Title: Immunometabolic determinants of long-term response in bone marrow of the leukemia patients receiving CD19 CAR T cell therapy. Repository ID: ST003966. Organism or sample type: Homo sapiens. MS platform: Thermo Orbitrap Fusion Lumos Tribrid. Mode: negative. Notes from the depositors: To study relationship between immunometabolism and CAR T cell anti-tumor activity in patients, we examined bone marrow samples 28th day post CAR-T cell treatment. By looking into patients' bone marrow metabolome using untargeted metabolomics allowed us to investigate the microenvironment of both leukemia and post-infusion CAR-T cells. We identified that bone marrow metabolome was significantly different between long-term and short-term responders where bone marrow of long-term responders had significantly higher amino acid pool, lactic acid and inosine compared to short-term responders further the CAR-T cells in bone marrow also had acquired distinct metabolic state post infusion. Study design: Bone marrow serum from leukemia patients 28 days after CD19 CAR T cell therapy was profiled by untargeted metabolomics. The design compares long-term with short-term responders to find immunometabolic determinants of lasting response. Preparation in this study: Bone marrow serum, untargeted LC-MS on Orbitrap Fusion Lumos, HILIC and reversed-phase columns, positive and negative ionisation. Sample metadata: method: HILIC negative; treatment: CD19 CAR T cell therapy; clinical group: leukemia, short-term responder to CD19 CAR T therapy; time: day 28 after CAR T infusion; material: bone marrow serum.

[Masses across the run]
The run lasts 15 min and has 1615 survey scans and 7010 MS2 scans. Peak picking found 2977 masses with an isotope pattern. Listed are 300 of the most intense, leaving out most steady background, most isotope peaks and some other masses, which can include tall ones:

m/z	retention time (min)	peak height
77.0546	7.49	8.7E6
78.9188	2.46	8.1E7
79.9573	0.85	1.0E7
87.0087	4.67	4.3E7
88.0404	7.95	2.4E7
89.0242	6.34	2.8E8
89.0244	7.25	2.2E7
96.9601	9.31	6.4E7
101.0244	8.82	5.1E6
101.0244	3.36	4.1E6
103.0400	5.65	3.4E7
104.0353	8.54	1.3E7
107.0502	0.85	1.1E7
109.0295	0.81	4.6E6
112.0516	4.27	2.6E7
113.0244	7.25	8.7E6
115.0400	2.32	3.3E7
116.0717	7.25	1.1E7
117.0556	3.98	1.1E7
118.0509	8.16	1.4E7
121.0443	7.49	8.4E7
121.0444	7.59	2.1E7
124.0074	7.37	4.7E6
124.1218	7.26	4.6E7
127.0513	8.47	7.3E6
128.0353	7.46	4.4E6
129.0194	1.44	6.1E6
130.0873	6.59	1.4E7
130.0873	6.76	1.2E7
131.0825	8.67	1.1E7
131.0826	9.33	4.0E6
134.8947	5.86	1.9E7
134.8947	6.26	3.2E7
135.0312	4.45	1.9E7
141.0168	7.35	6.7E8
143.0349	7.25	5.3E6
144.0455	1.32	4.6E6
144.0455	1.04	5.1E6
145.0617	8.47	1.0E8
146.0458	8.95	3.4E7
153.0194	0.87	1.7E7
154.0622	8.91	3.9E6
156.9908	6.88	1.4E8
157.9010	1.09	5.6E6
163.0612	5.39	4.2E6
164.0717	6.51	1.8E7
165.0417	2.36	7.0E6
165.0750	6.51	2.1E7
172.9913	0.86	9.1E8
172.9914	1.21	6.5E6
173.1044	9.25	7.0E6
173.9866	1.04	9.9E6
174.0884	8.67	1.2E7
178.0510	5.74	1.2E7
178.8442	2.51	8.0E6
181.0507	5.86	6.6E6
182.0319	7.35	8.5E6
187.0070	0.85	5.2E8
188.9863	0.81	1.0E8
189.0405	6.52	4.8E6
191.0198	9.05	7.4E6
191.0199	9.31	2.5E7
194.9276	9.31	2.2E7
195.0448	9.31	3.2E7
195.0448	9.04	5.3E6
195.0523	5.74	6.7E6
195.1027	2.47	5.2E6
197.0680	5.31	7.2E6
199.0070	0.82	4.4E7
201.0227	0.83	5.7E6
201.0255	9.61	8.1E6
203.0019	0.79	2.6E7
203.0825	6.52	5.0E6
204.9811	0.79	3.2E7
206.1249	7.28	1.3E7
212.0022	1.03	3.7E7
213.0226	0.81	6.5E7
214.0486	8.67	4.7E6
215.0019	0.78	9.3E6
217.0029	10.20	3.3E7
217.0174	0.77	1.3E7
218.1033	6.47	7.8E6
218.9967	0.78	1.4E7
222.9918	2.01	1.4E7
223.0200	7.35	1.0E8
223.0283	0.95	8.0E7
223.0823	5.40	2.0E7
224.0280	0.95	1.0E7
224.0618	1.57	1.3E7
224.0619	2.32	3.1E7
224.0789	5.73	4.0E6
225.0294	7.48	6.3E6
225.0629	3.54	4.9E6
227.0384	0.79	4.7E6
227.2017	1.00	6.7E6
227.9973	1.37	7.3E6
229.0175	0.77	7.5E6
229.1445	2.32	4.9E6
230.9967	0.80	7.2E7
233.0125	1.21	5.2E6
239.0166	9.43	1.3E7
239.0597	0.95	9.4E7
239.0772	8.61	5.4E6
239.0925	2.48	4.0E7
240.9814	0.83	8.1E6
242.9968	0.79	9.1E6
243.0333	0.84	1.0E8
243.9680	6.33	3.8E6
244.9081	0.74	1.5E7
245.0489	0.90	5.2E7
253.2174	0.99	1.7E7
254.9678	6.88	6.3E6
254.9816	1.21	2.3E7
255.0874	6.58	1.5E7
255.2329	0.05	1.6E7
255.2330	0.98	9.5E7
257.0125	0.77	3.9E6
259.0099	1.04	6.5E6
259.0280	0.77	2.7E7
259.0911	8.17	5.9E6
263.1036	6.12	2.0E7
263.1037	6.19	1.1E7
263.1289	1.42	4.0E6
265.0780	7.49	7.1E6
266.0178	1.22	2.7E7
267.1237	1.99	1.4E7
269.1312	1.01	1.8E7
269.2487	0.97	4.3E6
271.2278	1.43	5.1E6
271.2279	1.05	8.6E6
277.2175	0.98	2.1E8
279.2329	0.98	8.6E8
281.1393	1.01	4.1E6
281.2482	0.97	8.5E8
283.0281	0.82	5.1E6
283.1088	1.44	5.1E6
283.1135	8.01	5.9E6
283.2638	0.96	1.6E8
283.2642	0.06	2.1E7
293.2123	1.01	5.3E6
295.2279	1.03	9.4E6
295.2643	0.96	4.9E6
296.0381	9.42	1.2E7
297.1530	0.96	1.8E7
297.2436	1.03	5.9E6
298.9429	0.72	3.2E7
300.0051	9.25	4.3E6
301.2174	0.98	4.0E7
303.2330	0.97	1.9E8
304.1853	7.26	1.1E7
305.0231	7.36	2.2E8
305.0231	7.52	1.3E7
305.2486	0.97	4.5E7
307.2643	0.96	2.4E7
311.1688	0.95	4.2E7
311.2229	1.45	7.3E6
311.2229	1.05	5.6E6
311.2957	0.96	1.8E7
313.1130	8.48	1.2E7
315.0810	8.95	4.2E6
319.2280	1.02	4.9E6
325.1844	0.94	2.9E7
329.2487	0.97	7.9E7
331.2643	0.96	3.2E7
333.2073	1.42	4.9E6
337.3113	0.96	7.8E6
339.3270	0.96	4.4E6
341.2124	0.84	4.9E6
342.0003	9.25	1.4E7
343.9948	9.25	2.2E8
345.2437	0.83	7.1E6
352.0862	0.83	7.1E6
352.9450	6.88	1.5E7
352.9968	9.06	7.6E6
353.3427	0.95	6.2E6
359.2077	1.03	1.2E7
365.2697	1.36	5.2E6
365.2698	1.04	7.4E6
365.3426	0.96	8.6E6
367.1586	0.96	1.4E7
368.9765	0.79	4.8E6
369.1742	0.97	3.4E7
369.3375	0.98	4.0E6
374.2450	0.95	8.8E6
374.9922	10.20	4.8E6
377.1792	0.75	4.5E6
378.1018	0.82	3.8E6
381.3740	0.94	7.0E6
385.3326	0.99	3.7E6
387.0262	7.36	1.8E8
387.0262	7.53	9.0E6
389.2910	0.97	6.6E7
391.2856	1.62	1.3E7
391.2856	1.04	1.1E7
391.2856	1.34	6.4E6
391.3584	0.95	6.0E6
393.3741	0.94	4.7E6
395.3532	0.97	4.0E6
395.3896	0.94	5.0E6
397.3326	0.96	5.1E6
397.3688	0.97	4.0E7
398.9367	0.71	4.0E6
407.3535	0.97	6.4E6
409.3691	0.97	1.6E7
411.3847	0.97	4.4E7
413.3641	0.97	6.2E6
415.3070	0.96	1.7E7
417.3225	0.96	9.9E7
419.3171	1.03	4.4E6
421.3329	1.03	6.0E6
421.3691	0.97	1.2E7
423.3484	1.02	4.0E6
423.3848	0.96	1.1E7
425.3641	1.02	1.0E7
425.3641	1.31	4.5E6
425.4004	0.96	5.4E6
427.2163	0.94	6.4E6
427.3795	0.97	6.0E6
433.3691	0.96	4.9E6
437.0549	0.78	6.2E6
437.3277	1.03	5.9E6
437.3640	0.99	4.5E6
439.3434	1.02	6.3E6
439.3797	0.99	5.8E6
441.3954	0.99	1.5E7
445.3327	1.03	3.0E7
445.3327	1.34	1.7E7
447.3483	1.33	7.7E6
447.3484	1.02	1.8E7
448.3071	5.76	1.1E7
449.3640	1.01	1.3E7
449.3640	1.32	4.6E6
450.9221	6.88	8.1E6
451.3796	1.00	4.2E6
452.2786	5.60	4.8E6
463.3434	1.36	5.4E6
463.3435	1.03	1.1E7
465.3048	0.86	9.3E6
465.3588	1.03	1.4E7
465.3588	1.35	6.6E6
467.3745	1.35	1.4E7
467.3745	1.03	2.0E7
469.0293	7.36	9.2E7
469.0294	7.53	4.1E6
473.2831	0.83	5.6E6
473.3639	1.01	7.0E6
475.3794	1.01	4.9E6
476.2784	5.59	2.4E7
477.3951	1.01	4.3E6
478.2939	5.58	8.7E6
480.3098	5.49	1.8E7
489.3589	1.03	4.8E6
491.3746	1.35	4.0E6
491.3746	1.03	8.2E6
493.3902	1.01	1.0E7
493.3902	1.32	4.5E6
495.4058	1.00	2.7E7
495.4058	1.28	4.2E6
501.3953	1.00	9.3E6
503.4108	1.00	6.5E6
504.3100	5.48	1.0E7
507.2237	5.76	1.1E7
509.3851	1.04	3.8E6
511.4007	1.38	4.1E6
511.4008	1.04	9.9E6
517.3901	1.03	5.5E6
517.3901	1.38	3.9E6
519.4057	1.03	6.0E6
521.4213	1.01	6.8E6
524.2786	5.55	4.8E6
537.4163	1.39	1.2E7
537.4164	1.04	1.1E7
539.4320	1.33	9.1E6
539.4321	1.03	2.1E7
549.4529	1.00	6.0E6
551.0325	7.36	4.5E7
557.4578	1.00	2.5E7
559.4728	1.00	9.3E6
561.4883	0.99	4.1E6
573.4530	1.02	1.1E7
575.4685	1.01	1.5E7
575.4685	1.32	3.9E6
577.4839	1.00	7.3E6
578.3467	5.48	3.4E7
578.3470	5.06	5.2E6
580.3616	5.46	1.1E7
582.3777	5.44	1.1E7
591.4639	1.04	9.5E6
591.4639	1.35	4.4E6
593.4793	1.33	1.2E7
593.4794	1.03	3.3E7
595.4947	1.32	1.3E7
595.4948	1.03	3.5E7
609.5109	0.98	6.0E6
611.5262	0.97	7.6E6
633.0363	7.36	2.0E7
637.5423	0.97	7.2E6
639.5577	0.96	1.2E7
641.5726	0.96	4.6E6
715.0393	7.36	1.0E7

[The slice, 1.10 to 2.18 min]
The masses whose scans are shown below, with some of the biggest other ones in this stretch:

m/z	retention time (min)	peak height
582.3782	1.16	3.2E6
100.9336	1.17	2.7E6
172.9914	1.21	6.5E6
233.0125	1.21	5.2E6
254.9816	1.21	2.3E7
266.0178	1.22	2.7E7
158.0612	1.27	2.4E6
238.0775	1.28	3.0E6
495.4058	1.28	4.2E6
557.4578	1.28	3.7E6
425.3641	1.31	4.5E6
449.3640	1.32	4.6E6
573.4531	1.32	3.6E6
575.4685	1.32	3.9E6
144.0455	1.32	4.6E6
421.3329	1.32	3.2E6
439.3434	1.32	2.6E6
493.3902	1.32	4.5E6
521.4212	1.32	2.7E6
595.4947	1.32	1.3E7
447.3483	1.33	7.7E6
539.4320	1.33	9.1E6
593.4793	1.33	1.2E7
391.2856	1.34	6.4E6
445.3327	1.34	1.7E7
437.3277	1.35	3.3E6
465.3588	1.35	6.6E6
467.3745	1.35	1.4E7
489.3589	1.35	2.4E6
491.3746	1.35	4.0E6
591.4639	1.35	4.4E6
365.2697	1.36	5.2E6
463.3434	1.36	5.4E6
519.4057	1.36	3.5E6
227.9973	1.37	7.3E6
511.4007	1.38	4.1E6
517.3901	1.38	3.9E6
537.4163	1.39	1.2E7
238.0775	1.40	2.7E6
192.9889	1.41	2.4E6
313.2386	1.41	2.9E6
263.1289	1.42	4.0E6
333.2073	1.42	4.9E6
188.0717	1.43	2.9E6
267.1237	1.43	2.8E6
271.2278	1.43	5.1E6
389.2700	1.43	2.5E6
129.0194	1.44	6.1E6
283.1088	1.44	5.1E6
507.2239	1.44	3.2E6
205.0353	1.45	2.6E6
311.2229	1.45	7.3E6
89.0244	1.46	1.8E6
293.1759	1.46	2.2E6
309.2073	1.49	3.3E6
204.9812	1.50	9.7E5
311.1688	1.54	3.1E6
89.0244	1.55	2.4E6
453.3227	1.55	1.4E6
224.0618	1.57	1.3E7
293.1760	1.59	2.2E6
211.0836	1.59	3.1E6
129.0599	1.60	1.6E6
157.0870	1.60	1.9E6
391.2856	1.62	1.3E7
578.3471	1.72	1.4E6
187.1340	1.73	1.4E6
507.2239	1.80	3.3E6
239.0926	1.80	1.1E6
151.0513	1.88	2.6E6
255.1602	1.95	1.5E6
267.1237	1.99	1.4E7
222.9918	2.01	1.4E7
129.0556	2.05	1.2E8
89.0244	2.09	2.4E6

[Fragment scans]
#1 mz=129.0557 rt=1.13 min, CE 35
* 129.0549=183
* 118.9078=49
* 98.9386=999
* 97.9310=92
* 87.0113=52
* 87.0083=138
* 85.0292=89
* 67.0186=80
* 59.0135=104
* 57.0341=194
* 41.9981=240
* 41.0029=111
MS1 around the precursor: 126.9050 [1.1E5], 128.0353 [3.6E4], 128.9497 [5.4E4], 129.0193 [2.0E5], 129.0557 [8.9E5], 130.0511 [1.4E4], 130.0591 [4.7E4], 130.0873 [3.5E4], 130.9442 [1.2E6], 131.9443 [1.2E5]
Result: Composition C6H9O3-; not identified further. Much of the strong signal is not assigned to this ion.

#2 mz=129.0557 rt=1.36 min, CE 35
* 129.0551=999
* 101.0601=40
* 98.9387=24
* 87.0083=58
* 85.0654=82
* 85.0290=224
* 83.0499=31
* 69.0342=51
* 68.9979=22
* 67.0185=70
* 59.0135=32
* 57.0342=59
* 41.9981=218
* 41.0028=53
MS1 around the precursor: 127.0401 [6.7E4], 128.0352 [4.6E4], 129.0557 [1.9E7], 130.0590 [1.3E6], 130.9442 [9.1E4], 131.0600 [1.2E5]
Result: Composition C6H9O3-; not identified further.
Assigned peaks:
m/z 41.0028 C2HO- (C4H8O2 lost)
m/z 57.0342 C3H5O- (C3H4O2 lost)
m/z 59.0135 C2H3O2- (C4H6O lost)
m/z 67.0185 C4H3O- (C2H6O2 lost)
m/z 68.9979 C3HO2- (C3H8O lost)
m/z 69.0342 C4H5O- (C2H4O2 lost)
m/z 83.0499 C5H7O- (CH2O2 lost)
m/z 85.0290 C4H5O2- (C2H4O lost)
m/z 85.0654 C5H9O- (CO2 lost)
m/z 87.0083 C3H3O3- (C3H6 lost)
m/z 101.0601 C5H9O2- (CO lost)
m/z 129.0551 C6H9O3- precursor

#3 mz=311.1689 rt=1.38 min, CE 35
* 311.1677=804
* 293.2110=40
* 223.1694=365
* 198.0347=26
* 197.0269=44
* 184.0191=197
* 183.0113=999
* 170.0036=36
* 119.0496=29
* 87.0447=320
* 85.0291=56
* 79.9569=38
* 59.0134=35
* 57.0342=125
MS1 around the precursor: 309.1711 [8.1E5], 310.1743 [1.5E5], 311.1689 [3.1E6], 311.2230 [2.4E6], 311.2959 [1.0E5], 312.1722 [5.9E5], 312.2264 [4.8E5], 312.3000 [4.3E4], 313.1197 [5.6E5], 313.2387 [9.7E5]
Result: C17H27O3S-; most likely C17H28O3S as [M-H]-. No structure assigned. Likely class: Benzene and substituted derivatives.
Candidates for C17H28O3S [M-H]-, with the chance of each:
4-undecan-3-ylbenzenesulfonic acid, CCCCCCCCC(CC)c1ccc(S(=O)(=O)O)cc1: 13%
4-undecan-6-ylbenzenesulfonic acid, CCCCCC(CCCCC)c1ccc(S(=O)(=O)O)cc1: 11%
C11-LAS, CCCCCCC(CCCC)c1ccc(S(=O)(=O)O)cc1: 7%
4-undecan-2-ylbenzenesulfonic acid, CCCCCCCCCC(C)c1ccc(S(=O)(=O)O)cc1: 7%
not listed: 62%
Assigned peaks:
m/z 57.0342 C3H5O-
m/z 85.0291 C4H5O2-
m/z 87.0447 C4H7O2-
m/z 183.0113 C8H7O3S-
m/z 184.0191 C8H8O3S-•
m/z 197.0269 C9H9O3S-
m/z 223.1694 C14H23O2- (C3H4OS lost)
m/z 311.1677 C17H27O3S- precursor

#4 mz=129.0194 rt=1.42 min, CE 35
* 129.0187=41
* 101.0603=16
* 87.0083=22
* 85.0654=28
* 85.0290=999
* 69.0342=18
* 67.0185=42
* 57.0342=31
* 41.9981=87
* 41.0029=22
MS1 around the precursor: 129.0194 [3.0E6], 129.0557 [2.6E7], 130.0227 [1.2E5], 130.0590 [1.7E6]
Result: C5H5O4-; most likely C5H6O4 as [M-H]-. No structure assigned.
Candidates for C5H6O4 [M-H]-, with the chance of each:
Itaconic acid, C=C(CC(=O)O)C(=O)O: 20%
3-hydroxy-4-oxopent-2-enoic acid, CC(=O)C(O)=CC(=O)O: 4%
not listed: 76%
Assigned peaks:
m/z 67.0185 C4H3O- (CH2O3 lost)
m/z 85.0290 C4H5O2- (CO2 lost)
m/z 129.0187 C5H5O4- precursor

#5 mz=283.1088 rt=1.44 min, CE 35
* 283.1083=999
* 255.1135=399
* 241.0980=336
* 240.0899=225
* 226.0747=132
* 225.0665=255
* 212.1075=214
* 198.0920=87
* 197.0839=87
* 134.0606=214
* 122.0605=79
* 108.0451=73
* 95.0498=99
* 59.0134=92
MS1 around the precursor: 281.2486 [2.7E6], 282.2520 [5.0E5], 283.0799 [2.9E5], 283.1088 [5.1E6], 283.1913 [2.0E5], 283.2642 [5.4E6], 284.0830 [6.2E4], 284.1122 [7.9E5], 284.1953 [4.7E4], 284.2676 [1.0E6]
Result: C16H15N2O3-; most likely C16H16N2O3 as [M-H]-. No structure assigned. This scan alone may not settle the call. The spectrum may be mixed.
Assigned peaks:
m/z 59.0134 C2H3O2-
m/z 95.0498 C6H7O-
m/z 108.0451 C6H6NO-
m/z 122.0605 C7H8NO-
m/z 134.0606 C8H8NO-
m/z 197.0839 C13H11NO-•
m/z 198.0920 C13H12NO- (C3H3NO2 lost)
m/z 212.1075 C14H14NO- (C2HNO2 lost)
m/z 225.0665 C13H9N2O2- (C3H6O lost)
m/z 240.0899 C14H12N2O2-•
m/z 241.0980 C14H13N2O2- (C2H2O lost)
m/z 255.1135 C15H15N2O2- (CO lost)
m/z 283.1083 C16H15N2O3- precursor

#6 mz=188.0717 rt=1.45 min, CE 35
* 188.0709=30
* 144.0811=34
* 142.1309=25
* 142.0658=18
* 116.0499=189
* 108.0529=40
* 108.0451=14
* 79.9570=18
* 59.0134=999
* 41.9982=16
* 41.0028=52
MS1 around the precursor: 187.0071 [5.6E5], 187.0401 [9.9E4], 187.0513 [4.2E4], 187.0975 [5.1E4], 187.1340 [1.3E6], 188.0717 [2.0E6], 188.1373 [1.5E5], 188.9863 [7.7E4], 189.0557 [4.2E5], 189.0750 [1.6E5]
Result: Composition C11H10NO2-; not identified further.
Assigned peaks:
m/z 41.0028 C2HO-
m/z 59.0134 C2H3O2-
m/z 116.0499 C8H6N- (C3H4O2 lost)
m/z 188.0709 C11H10NO2- precursor

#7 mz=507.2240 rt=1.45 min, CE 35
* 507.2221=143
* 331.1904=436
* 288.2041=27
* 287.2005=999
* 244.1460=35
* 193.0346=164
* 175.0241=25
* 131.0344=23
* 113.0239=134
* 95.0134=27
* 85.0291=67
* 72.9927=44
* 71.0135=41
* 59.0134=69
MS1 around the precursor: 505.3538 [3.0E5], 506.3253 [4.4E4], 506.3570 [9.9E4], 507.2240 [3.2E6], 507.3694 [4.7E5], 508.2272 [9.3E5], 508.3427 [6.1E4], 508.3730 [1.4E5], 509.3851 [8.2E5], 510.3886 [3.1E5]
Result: C26H35O10-; most likely C26H36O10 as [M-H]-. No structure assigned.
Assigned peaks:
m/z 59.0134 C2H3O2-
m/z 71.0135 C3H3O2-
m/z 72.9927 C2HO3-
m/z 85.0291 C4H5O2-
m/z 113.0239 C5H5O3-
m/z 193.0346 C6H9O7-
m/z 287.2005 C19H27O2-
m/z 331.1904 C20H27O4-
m/z 507.2221 C26H35O10- precursor

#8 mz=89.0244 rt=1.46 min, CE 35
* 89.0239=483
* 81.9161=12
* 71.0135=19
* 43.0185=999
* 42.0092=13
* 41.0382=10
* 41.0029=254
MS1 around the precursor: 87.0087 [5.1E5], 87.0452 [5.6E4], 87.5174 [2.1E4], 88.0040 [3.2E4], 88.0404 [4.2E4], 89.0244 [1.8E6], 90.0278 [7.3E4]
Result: Composition C3H5O3-; not identified further.
Assigned peaks:
m/z 41.0029 C2HO- (CH4O2 lost)
m/z 43.0185 C2H3O- (CH2O2 lost)
m/z 89.0239 C3H5O3- precursor

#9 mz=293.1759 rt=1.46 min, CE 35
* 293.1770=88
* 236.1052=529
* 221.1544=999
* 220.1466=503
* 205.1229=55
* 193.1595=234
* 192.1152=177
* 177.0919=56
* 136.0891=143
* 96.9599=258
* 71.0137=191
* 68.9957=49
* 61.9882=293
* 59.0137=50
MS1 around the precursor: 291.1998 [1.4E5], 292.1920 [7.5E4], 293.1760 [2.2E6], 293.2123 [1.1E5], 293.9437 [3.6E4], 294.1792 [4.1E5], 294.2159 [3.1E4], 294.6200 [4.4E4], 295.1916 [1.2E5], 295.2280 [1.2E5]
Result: Composition C17H25O4-; not identified further.
Assigned peaks:
m/z 59.0137 C2H3O2-
m/z 71.0137 C3H3O2-
m/z 136.0891 C9H12O-•
m/z 177.0919 C11H13O2-
m/z 192.1152 C12H16O2-•
m/z 193.1595 C13H21O-
m/z 205.1229 C13H17O2- (C4H8O2 lost)
m/z 220.1466 C14H20O2-•
m/z 221.1544 C14H21O2- (C3H4O2 lost)
m/z 236.1052 C13H16O4-•
m/z 293.1770 C17H25O4- precursor

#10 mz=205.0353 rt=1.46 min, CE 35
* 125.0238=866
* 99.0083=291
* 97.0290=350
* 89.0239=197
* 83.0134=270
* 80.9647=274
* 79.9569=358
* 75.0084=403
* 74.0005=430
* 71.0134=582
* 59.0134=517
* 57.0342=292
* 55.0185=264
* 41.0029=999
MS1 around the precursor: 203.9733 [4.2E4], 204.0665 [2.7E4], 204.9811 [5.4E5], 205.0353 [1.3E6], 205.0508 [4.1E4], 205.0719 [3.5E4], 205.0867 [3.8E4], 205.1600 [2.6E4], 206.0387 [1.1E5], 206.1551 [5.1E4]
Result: C7H9O7-; most likely C7H10O7 as [M-H]-. No structure assigned.
Assigned peaks:
m/z 41.0029 C2HO-
m/z 55.0185 C3H3O-
m/z 57.0342 C3H5O-
m/z 59.0134 C2H3O2-
m/z 71.0134 C3H3O2-
m/z 75.0084 C2H3O3-
m/z 83.0134 C4H3O2-
m/z 89.0239 C3H5O3-
m/z 97.0290 C5H5O2-
m/z 99.0083 C4H3O3-
m/z 125.0238 C6H5O3- (CH4O4 lost)

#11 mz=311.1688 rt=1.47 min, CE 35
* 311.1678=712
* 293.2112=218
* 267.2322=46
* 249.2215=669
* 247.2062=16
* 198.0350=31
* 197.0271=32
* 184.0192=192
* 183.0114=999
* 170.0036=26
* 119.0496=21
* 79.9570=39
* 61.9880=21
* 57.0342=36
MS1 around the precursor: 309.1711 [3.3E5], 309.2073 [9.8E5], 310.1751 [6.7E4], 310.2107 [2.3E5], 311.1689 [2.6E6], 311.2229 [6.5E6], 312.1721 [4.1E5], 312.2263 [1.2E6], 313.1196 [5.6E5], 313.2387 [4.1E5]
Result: C17H27O3S-; most likely C17H28O3S as [M-H]-. No structure assigned. Likely class: Benzene and substituted derivatives.
Candidates for C17H28O3S [M-H]-, with the chance of each:
4-undecan-3-ylbenzenesulfonic acid, CCCCCCCCC(CC)c1ccc(S(=O)(=O)O)cc1: 7%
4-undecan-6-ylbenzenesulfonic acid, CCCCCC(CCCCC)c1ccc(S(=O)(=O)O)cc1: 4%
C11-LAS, CCCCCCC(CCCC)c1ccc(S(=O)(=O)O)cc1: 3%
4-undecan-4-ylbenzenesulfonic acid, CCCCCCCC(CCC)c1ccc(S(=O)(=O)O)cc1 (in silico): 3%
not listed: 83%
Assigned peaks:
m/z 183.0114 C8H7O3S-
m/z 184.0192 C8H8O3S-•
m/z 311.1678 C17H27O3S- precursor

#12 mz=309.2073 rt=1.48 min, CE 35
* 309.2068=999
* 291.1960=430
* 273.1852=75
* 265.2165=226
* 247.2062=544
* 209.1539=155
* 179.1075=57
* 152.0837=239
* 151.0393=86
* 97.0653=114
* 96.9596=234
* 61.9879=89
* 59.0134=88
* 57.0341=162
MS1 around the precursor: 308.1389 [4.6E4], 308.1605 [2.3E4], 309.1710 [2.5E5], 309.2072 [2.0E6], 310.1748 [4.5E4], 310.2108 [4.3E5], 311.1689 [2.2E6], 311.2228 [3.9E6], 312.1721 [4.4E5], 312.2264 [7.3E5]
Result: Composition C18H29O4-; not identified further. Likely class: Fatty Acyls.
Assigned peaks:
m/z 57.0341 C3H5O-
m/z 59.0134 C2H3O2-
m/z 97.0653 C6H9O-
m/z 151.0393 C8H7O3-
m/z 152.0837 C9H12O2-•
m/z 179.1075 C11H15O2-
m/z 209.1539 C13H21O2-
m/z 247.2062 C17H27O- (CH2O3 lost)
m/z 265.2165 C17H29O2- (CO2 lost)
m/z 273.1852 C18H25O2- (2 H2O lost)
m/z 291.1960 C18H27O3- (H2O lost)
m/z 309.2068 C18H29O4- precursor

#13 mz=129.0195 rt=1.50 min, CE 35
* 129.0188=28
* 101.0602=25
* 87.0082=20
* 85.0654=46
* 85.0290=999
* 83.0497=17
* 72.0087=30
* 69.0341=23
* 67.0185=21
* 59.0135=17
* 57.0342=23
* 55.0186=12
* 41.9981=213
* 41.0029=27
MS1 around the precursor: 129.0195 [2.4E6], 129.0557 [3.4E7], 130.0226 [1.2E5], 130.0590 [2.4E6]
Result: C5H5O4-; most likely C5H6O4 as [M-H]-. No structure assigned.
Candidates for C5H6O4 [M-H]-, with the chance of each:
Itaconic acid, C=C(CC(=O)O)C(=O)O: 37%
O=C1CCC(C(=O)O)O1: 7%
3-hydroxy-4-oxopent-2-enoic acid, CC(=O)C(O)=CC(=O)O: 7%
not listed: 49%
Assigned peaks:
m/z 85.0290 C4H5O2- (CO2 lost)
m/z 129.0188 C5H5O4- precursor

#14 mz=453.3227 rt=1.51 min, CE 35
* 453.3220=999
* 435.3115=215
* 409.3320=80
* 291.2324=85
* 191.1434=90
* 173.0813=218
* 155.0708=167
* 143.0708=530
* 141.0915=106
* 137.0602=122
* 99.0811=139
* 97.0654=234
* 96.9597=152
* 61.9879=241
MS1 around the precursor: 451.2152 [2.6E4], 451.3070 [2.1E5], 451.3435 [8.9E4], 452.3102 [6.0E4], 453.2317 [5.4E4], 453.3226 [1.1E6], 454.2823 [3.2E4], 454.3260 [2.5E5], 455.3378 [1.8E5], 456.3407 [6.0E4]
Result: Composition C26H45O6-; not identified further.
Assigned peaks:
m/z 97.0654 C6H9O-
m/z 99.0811 C6H11O-
m/z 137.0602 C8H9O2-
m/z 141.0915 C8H13O2-
m/z 143.0708 C7H11O3-
m/z 155.0708 C8H11O3-
m/z 173.0813 C8H13O4-
m/z 191.1434 C13H19O-
m/z 291.2324 C19H31O2-
m/z 453.3220 C26H45O6- precursor

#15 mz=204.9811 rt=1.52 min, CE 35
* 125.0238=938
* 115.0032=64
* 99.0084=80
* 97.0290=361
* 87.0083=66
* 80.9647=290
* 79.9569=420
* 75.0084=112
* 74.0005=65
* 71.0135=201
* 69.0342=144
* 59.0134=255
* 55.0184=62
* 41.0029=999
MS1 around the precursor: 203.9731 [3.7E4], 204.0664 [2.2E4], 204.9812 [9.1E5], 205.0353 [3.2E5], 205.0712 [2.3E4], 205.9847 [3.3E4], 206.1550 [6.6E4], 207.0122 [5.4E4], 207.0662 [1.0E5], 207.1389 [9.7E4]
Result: C6H5O6S-; most likely C6H6O6S as [M-H]-. No structure assigned.
Assigned peaks:
m/z 41.0029 C2HO-
m/z 55.0184 C3H3O-
m/z 59.0134 C2H3O2-
m/z 69.0342 C4H5O-
m/z 71.0135 C3H3O2-
m/z 75.0084 C2H3O3-
m/z 80.9647 HO3S-
m/z 87.0083 C3H3O3-
m/z 97.0290 C5H5O2-
m/z 99.0084 C4H3O3-
m/z 115.0032 C4H3O4- (C2H2O2S lost)
m/z 125.0238 C6H5O3- (SO3 lost)

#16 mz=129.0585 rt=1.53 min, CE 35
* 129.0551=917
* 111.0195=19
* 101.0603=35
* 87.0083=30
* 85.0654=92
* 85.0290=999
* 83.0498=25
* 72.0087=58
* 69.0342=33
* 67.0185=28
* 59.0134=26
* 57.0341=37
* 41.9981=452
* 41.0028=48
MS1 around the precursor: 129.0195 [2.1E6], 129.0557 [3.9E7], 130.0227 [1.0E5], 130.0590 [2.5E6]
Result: Unassigned.

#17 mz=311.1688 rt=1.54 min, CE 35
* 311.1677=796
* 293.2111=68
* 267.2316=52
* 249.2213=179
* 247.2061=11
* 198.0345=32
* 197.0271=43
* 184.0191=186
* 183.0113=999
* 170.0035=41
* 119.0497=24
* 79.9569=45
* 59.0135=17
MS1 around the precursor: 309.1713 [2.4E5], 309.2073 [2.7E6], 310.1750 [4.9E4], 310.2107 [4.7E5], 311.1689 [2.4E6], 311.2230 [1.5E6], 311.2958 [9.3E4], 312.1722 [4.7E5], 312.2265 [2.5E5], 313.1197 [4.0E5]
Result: C17H27O3S-; most likely C17H28O3S as [M-H]-. No structure assigned. Likely class: Benzene and substituted derivatives.
Candidates for C17H28O3S [M-H]-, with the chance of each:
4-undecan-3-ylbenzenesulfonic acid, CCCCCCCCC(CC)c1ccc(S(=O)(=O)O)cc1: 13%
4-undecan-6-ylbenzenesulfonic acid, CCCCCC(CCCCC)c1ccc(S(=O)(=O)O)cc1: 11%
C11-LAS, CCCCCCC(CCCC)c1ccc(S(=O)(=O)O)cc1: 7%
4-undecan-2-ylbenzenesulfonic acid, CCCCCCCCCC(C)c1ccc(S(=O)(=O)O)cc1: 7%
not listed: 62%
Assigned peaks:
m/z 183.0113 C8H7O3S-
m/z 184.0191 C8H8O3S-•
m/z 197.0271 C9H9O3S-
m/z 311.1677 C17H27O3S- precursor

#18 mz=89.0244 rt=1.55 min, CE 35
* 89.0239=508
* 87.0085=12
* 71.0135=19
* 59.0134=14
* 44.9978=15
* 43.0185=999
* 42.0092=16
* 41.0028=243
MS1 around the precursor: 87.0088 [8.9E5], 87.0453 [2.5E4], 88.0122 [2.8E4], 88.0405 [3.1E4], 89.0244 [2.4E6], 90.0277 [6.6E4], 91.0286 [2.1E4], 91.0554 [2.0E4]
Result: Composition C3H5O3-; not identified further.
Assigned peaks:
m/z 41.0028 C2HO- (CH4O2 lost)
m/z 43.0185 C2H3O- (CH2O2 lost)
m/z 89.0239 C3H5O3- precursor

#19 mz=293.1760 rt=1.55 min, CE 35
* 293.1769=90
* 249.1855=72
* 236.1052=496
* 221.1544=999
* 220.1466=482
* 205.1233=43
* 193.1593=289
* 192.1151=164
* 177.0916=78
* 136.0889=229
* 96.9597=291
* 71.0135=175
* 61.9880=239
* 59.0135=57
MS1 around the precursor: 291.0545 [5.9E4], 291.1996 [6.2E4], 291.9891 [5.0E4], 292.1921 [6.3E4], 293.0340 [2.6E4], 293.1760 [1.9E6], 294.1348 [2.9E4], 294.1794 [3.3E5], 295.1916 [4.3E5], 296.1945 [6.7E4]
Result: Composition C17H25O4-; not identified further. Likely class: Prenol lipids.
Assigned peaks:
m/z 59.0135 C2H3O2-
m/z 71.0135 C3H3O2-
m/z 136.0889 C9H12O-•
m/z 177.0916 C11H13O2-
m/z 192.1151 C12H16O2-•
m/z 193.1593 C13H21O-
m/z 205.1233 C13H17O2- (C4H8O2 lost)
m/z 220.1466 C14H20O2-•
m/z 221.1544 C14H21O2- (C3H4O2 lost)
m/z 236.1052 C13H16O4-•
m/z 249.1855 C16H25O2- (CO2 lost)
m/z 293.1769 C17H25O4- precursor

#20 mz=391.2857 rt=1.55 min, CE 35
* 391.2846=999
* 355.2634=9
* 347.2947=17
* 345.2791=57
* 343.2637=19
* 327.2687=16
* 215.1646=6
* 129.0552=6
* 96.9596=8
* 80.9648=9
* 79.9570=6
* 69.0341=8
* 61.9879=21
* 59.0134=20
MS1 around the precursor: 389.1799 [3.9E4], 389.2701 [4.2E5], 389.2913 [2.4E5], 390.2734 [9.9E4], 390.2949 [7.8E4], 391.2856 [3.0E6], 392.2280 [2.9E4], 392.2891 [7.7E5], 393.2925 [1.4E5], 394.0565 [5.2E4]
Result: Composition C24H39O4-; not identified further. Likely class: Steroids and steroid derivatives.
Assigned peaks:
m/z 59.0134 C2H3O2-
m/z 69.0341 C4H5O-
m/z 129.0552 C6H9O3-
m/z 215.1646 C12H23O3-
m/z 327.2687 C23H35O- (CH2O2 + H2O lost)
m/z 345.2791 C23H37O2- (CH2O2 lost)
m/z 347.2947 C23H39O2- (CO2 lost)
m/z 355.2634 C24H35O2- (2 H2O lost)
m/z 391.2846 C24H39O4- precursor

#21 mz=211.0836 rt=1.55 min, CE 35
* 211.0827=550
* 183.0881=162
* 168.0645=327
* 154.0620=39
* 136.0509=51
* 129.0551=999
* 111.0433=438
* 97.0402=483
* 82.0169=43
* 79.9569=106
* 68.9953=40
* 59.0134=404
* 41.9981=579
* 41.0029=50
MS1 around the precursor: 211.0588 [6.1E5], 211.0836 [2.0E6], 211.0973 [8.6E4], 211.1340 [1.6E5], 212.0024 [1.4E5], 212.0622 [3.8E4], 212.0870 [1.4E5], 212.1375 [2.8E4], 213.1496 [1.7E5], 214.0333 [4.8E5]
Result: C8H11N4O3-; most likely C8H12N4O3 as [M-H]-. No structure assigned.
Candidates for C8H12N4O3 [M-H]-, with the chance of each:
CN(C=O)c1c(N)n(C)c(=O)n(C)c1=O: 23%
not listed: 77%
Assigned peaks:
m/z 41.0029 C2HO-
m/z 41.9981 CNO-
m/z 59.0134 C2H3O2-
m/z 97.0402 C4H5N2O-
m/z 111.0433 C4H5N3O-•
m/z 129.0551 C6H9O3- (C2H2N4 lost)
m/z 136.0509 C6H6N3O- (C2H5NO2 lost)
m/z 168.0645 C6H8N4O2-•
m/z 183.0881 C7H11N4O2- (CO lost)
m/z 211.0827 C8H11N4O3- precursor

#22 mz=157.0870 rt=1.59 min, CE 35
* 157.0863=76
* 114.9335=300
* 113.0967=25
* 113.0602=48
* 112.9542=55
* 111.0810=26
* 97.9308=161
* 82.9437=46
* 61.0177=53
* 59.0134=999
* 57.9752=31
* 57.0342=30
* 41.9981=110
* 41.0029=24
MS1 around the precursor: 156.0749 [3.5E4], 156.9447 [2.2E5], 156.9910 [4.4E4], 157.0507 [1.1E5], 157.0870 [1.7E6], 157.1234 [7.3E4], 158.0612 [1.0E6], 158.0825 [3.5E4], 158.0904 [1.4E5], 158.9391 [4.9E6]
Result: C8H13O3-; most likely C8H14O3 as [M-H]-. No structure assigned.
Candidates for C8H14O3 [M-H]-, with the chance of each:
4-hydroxy-5-(2-methylpropyl)oxolan-2-one, CC(C)CC1OC(=O)CC1O: 6%
(1-hydroxycyclohexyl)acetic acid, O=C(O)CC1(O)CCCCC1: 4%
not listed: 90%
Assigned peaks:
m/z 59.0134 C2H3O2- (C6H10O lost)
m/z 113.0602 C6H9O2- (C2H4O lost)
m/z 157.0863 C8H13O3- precursor

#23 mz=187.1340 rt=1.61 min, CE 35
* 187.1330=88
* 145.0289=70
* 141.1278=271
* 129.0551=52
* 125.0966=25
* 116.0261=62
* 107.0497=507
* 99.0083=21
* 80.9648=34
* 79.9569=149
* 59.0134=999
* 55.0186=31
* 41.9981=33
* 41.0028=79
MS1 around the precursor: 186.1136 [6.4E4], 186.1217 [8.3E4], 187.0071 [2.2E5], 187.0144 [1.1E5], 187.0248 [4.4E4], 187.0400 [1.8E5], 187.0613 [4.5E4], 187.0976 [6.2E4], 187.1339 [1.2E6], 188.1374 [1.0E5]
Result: Composition C10H19O3-; not identified further.
Assigned peaks:
m/z 41.0028 C2HO-
m/z 59.0134 C2H3O2-
m/z 107.0497 C7H7O-
m/z 129.0551 C6H9O3- (C4H10 lost)
m/z 141.1278 C9H17O- (CH2O2 lost)
m/z 187.1330 C10H19O3- precursor

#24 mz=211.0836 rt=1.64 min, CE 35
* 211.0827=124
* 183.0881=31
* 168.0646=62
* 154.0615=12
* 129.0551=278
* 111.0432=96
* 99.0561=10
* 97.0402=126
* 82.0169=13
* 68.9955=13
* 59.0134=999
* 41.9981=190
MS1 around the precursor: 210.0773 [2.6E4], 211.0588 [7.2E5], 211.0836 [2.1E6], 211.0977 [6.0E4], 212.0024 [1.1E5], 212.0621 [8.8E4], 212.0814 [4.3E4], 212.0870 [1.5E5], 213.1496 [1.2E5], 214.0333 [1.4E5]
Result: C8H11N4O3-; most likely C8H12N4O3 as [M-H]-. No structure assigned.
Candidates for C8H12N4O3 [M-H]-, with the chance of each:
CN(C=O)c1c(N)n(C)c(=O)n(C)c1=O: 23%
not listed: 77%
Assigned peaks:
m/z 41.9981 CNO-
m/z 59.0134 C2H3O2-
m/z 97.0402 C4H5N2O-
m/z 129.0551 C6H9O3- (C2H2N4 lost)
m/z 211.0827 C8H11N4O3- precursor

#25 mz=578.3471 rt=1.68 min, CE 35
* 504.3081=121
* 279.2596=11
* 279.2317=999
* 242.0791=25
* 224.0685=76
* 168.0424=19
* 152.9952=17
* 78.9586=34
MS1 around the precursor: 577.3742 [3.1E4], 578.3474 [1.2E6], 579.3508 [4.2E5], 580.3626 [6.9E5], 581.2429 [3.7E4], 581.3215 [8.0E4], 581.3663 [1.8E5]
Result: Likely the lipid LPC 18:2 (C26H50NO7P, [M+CH3COO]-).
Assigned peaks:
m/z 224.0685 C7H15NO5P-
m/z 279.2317 C18H31O2-
m/z 504.3081 C25H47NO7P- (C3H6O2 lost)

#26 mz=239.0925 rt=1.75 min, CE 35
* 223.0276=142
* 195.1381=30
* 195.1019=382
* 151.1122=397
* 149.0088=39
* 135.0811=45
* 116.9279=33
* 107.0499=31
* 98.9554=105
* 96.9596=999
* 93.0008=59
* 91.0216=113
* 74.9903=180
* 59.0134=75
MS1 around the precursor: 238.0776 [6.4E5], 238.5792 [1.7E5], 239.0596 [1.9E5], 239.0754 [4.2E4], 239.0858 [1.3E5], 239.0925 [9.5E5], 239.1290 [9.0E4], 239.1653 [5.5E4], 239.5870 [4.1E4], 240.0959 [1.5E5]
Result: C12H15O5-; most likely C12H16O5 as [M-H]-. No structure assigned. Much of the strong signal is not assigned to this ion.

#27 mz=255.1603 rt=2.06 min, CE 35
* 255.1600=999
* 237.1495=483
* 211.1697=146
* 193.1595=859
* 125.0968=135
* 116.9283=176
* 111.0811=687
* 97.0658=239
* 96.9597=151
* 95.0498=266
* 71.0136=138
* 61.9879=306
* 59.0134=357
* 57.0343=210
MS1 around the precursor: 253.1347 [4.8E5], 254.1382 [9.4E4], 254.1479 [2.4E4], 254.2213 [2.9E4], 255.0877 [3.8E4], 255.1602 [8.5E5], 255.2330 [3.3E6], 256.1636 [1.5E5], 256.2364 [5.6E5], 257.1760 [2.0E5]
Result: Composition C14H23O4-; not identified further. Likely class: Fatty Acyls.
Assigned peaks:
m/z 57.0343 C3H5O-
m/z 59.0134 C2H3O2-
m/z 71.0136 C3H3O2-
m/z 95.0498 C6H7O-
m/z 97.0658 C6H9O-
m/z 111.0811 C7H11O-
m/z 125.0968 C8H13O-
m/z 193.1595 C13H21O- (CH2O3 lost)
m/z 211.1697 C13H23O2- (CO2 lost)
m/z 255.1600 C14H23O4- precursor

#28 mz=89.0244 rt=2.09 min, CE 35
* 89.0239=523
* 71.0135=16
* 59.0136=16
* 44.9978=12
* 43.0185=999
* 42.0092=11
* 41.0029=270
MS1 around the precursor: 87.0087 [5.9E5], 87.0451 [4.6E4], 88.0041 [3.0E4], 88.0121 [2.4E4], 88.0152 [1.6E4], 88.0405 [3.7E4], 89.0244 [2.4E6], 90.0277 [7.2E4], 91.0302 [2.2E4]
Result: Composition C3H5O3-; not identified further.
Assigned peaks:
m/z 41.0029 C2HO- (CH4O2 lost)
m/z 43.0185 C2H3O- (CH2O2 lost)
m/z 89.0239 C3H5O3- precursor

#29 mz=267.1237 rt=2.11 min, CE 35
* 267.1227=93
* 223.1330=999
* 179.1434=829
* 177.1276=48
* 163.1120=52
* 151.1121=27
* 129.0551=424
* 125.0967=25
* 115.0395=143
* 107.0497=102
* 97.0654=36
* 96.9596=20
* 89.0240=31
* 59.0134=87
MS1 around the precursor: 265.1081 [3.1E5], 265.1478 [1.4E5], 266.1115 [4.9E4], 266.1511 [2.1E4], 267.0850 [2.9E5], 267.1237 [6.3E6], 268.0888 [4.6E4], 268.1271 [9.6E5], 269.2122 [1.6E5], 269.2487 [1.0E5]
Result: C14H19O5-; most likely C14H20O5 as [M-H]-. No structure assigned.
Candidates for C14H20O5 [M-H]-, with the chance of each:
CCCCCc1oc(CCC(=O)O)c(C(=O)O)c1C: 43%
2-(2-carboxyethyl)-4,5-dipropylfuran-3-carboxylic acid, CCCc1oc(CCC(=O)O)c(C(=O)O)c1CCC: 4%
not listed: 53%
Assigned peaks:
m/z 59.0134 C2H3O2-
m/z 107.0497 C7H7O-
m/z 115.0395 C5H7O3-
m/z 129.0551 C6H9O3-
m/z 163.1120 C11H15O-
m/z 177.1276 C12H17O- (C2H2O4 lost)
m/z 179.1434 C12H19O- (C2O4 lost)
m/z 223.1330 C13H19O3- (CO2 lost)
m/z 267.1227 C14H19O5- precursor

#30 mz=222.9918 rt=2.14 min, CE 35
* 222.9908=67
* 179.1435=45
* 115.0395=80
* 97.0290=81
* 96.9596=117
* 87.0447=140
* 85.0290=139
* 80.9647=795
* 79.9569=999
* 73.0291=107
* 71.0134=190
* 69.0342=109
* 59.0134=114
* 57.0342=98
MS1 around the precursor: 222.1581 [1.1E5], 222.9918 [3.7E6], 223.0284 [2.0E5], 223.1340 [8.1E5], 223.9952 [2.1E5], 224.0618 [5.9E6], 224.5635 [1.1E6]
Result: C6H7O7S-; most likely C6H8O7S as [M-H]-. No structure assigned.
Assigned peaks:
m/z 57.0342 C3H5O-
m/z 59.0134 C2H3O2-
m/z 69.0342 C4H5O-
m/z 71.0134 C3H3O2-
m/z 73.0291 C3H5O2-
m/z 80.9647 HO3S-
m/z 85.0290 C4H5O2-
m/z 87.0447 C4H7O2-
m/z 96.9596 HO4S-
m/z 97.0290 C5H5O2-
m/z 115.0395 C5H7O3-
m/z 222.9908 C6H7O7S- precursor

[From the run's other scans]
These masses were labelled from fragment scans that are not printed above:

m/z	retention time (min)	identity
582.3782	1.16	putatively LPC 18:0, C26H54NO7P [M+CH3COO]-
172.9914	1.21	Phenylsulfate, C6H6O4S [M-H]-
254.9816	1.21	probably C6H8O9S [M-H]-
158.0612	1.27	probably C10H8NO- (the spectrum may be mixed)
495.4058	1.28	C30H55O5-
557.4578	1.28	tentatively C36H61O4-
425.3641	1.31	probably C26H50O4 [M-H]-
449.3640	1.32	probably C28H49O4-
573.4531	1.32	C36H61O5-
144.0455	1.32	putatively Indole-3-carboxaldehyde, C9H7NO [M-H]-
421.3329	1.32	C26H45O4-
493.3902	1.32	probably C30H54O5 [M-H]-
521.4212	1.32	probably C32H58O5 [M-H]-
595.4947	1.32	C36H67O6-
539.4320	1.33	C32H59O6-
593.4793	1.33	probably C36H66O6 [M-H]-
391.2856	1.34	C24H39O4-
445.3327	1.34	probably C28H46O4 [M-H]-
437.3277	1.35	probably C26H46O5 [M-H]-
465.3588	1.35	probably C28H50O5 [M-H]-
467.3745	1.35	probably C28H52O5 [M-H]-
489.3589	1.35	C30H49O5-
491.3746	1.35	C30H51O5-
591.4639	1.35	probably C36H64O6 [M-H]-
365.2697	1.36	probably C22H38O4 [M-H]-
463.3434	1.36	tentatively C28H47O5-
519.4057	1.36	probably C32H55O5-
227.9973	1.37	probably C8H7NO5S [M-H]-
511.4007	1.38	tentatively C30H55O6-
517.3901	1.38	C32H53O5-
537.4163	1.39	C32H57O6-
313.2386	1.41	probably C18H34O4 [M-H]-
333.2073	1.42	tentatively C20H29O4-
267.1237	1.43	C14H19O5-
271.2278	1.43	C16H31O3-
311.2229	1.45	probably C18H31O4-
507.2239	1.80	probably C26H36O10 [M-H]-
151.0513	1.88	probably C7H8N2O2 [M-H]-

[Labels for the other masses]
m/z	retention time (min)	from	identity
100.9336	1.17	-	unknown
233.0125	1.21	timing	probably [M+CH3COO]- of the molecule that gives 172.9914 (Phenylsulfate)
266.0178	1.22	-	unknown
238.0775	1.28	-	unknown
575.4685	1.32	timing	probably [M-H-H2O]- of the molecule that gives 593.4793 (C36H66O6)
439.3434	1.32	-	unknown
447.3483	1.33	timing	probably [M-H-H2O]- of the molecule that gives 465.3588 (C28H50O5)
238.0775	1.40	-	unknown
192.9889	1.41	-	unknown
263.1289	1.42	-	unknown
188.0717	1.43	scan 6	C11H10NO2-
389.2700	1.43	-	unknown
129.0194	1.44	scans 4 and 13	probably C5H6O4 [M-H]-
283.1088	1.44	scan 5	probably C16H16N2O3 [M-H]- (the spectrum may be mixed)
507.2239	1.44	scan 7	probably C26H36O10 [M-H]-
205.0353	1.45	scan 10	probably C7H10O7 [M-H]-
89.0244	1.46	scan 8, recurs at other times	C3H5O3- (perhaps background, or a peak's tail)
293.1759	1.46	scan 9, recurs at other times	C17H25O4- (perhaps background, or a peak's tail)
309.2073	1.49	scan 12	C18H29O4-
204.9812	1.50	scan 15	probably C6H6O6S [M-H]-
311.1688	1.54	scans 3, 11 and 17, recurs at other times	probably C17H28O3S [M-H]- (perhaps background, or a peak's tail)
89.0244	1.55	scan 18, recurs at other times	C3H5O3- (perhaps background, or a peak's tail)
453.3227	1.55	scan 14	C26H45O6-
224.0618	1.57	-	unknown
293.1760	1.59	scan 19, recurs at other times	C17H25O4- (perhaps background, or a peak's tail)
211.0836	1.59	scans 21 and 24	probably C8H12N4O3 [M-H]-
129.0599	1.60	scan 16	unknown
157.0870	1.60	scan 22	probably C8H14O3 [M-H]-
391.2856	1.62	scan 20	C24H39O4-
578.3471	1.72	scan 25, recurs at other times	likely LPC 18:2, C26H50NO7P [M+CH3COO]- (perhaps background, or a peak's tail)
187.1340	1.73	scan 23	C10H19O3-
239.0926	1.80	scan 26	probably C12H16O5 [M-H]- (the spectrum may be mixed)
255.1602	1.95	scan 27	C14H23O4-
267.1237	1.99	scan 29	probably C14H20O5 [M-H]-
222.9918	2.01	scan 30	probably C6H8O7S [M-H]-
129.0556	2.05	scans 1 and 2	probably C6H9O3- (the spectrum may be mixed)
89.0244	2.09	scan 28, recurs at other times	C3H5O3- (perhaps background, or a peak's tail)

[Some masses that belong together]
- At 1.21 min, 2 masses probably come from one molecule, Phenylsulfate (C6H6O4S): 172.9914 [M-H]- and 233.0125 [M+CH3COO]-.
- At 1.33 min, 2 masses probably come from one molecule, C36H66O6: 593.4793 [M-H]- and 575.4685 [M-H-H2O]-.
- At 1.35 min, 2 masses probably come from one molecule, C28H50O5: 465.3588 [M-H]- and 447.3483 [M-H-H2O]-.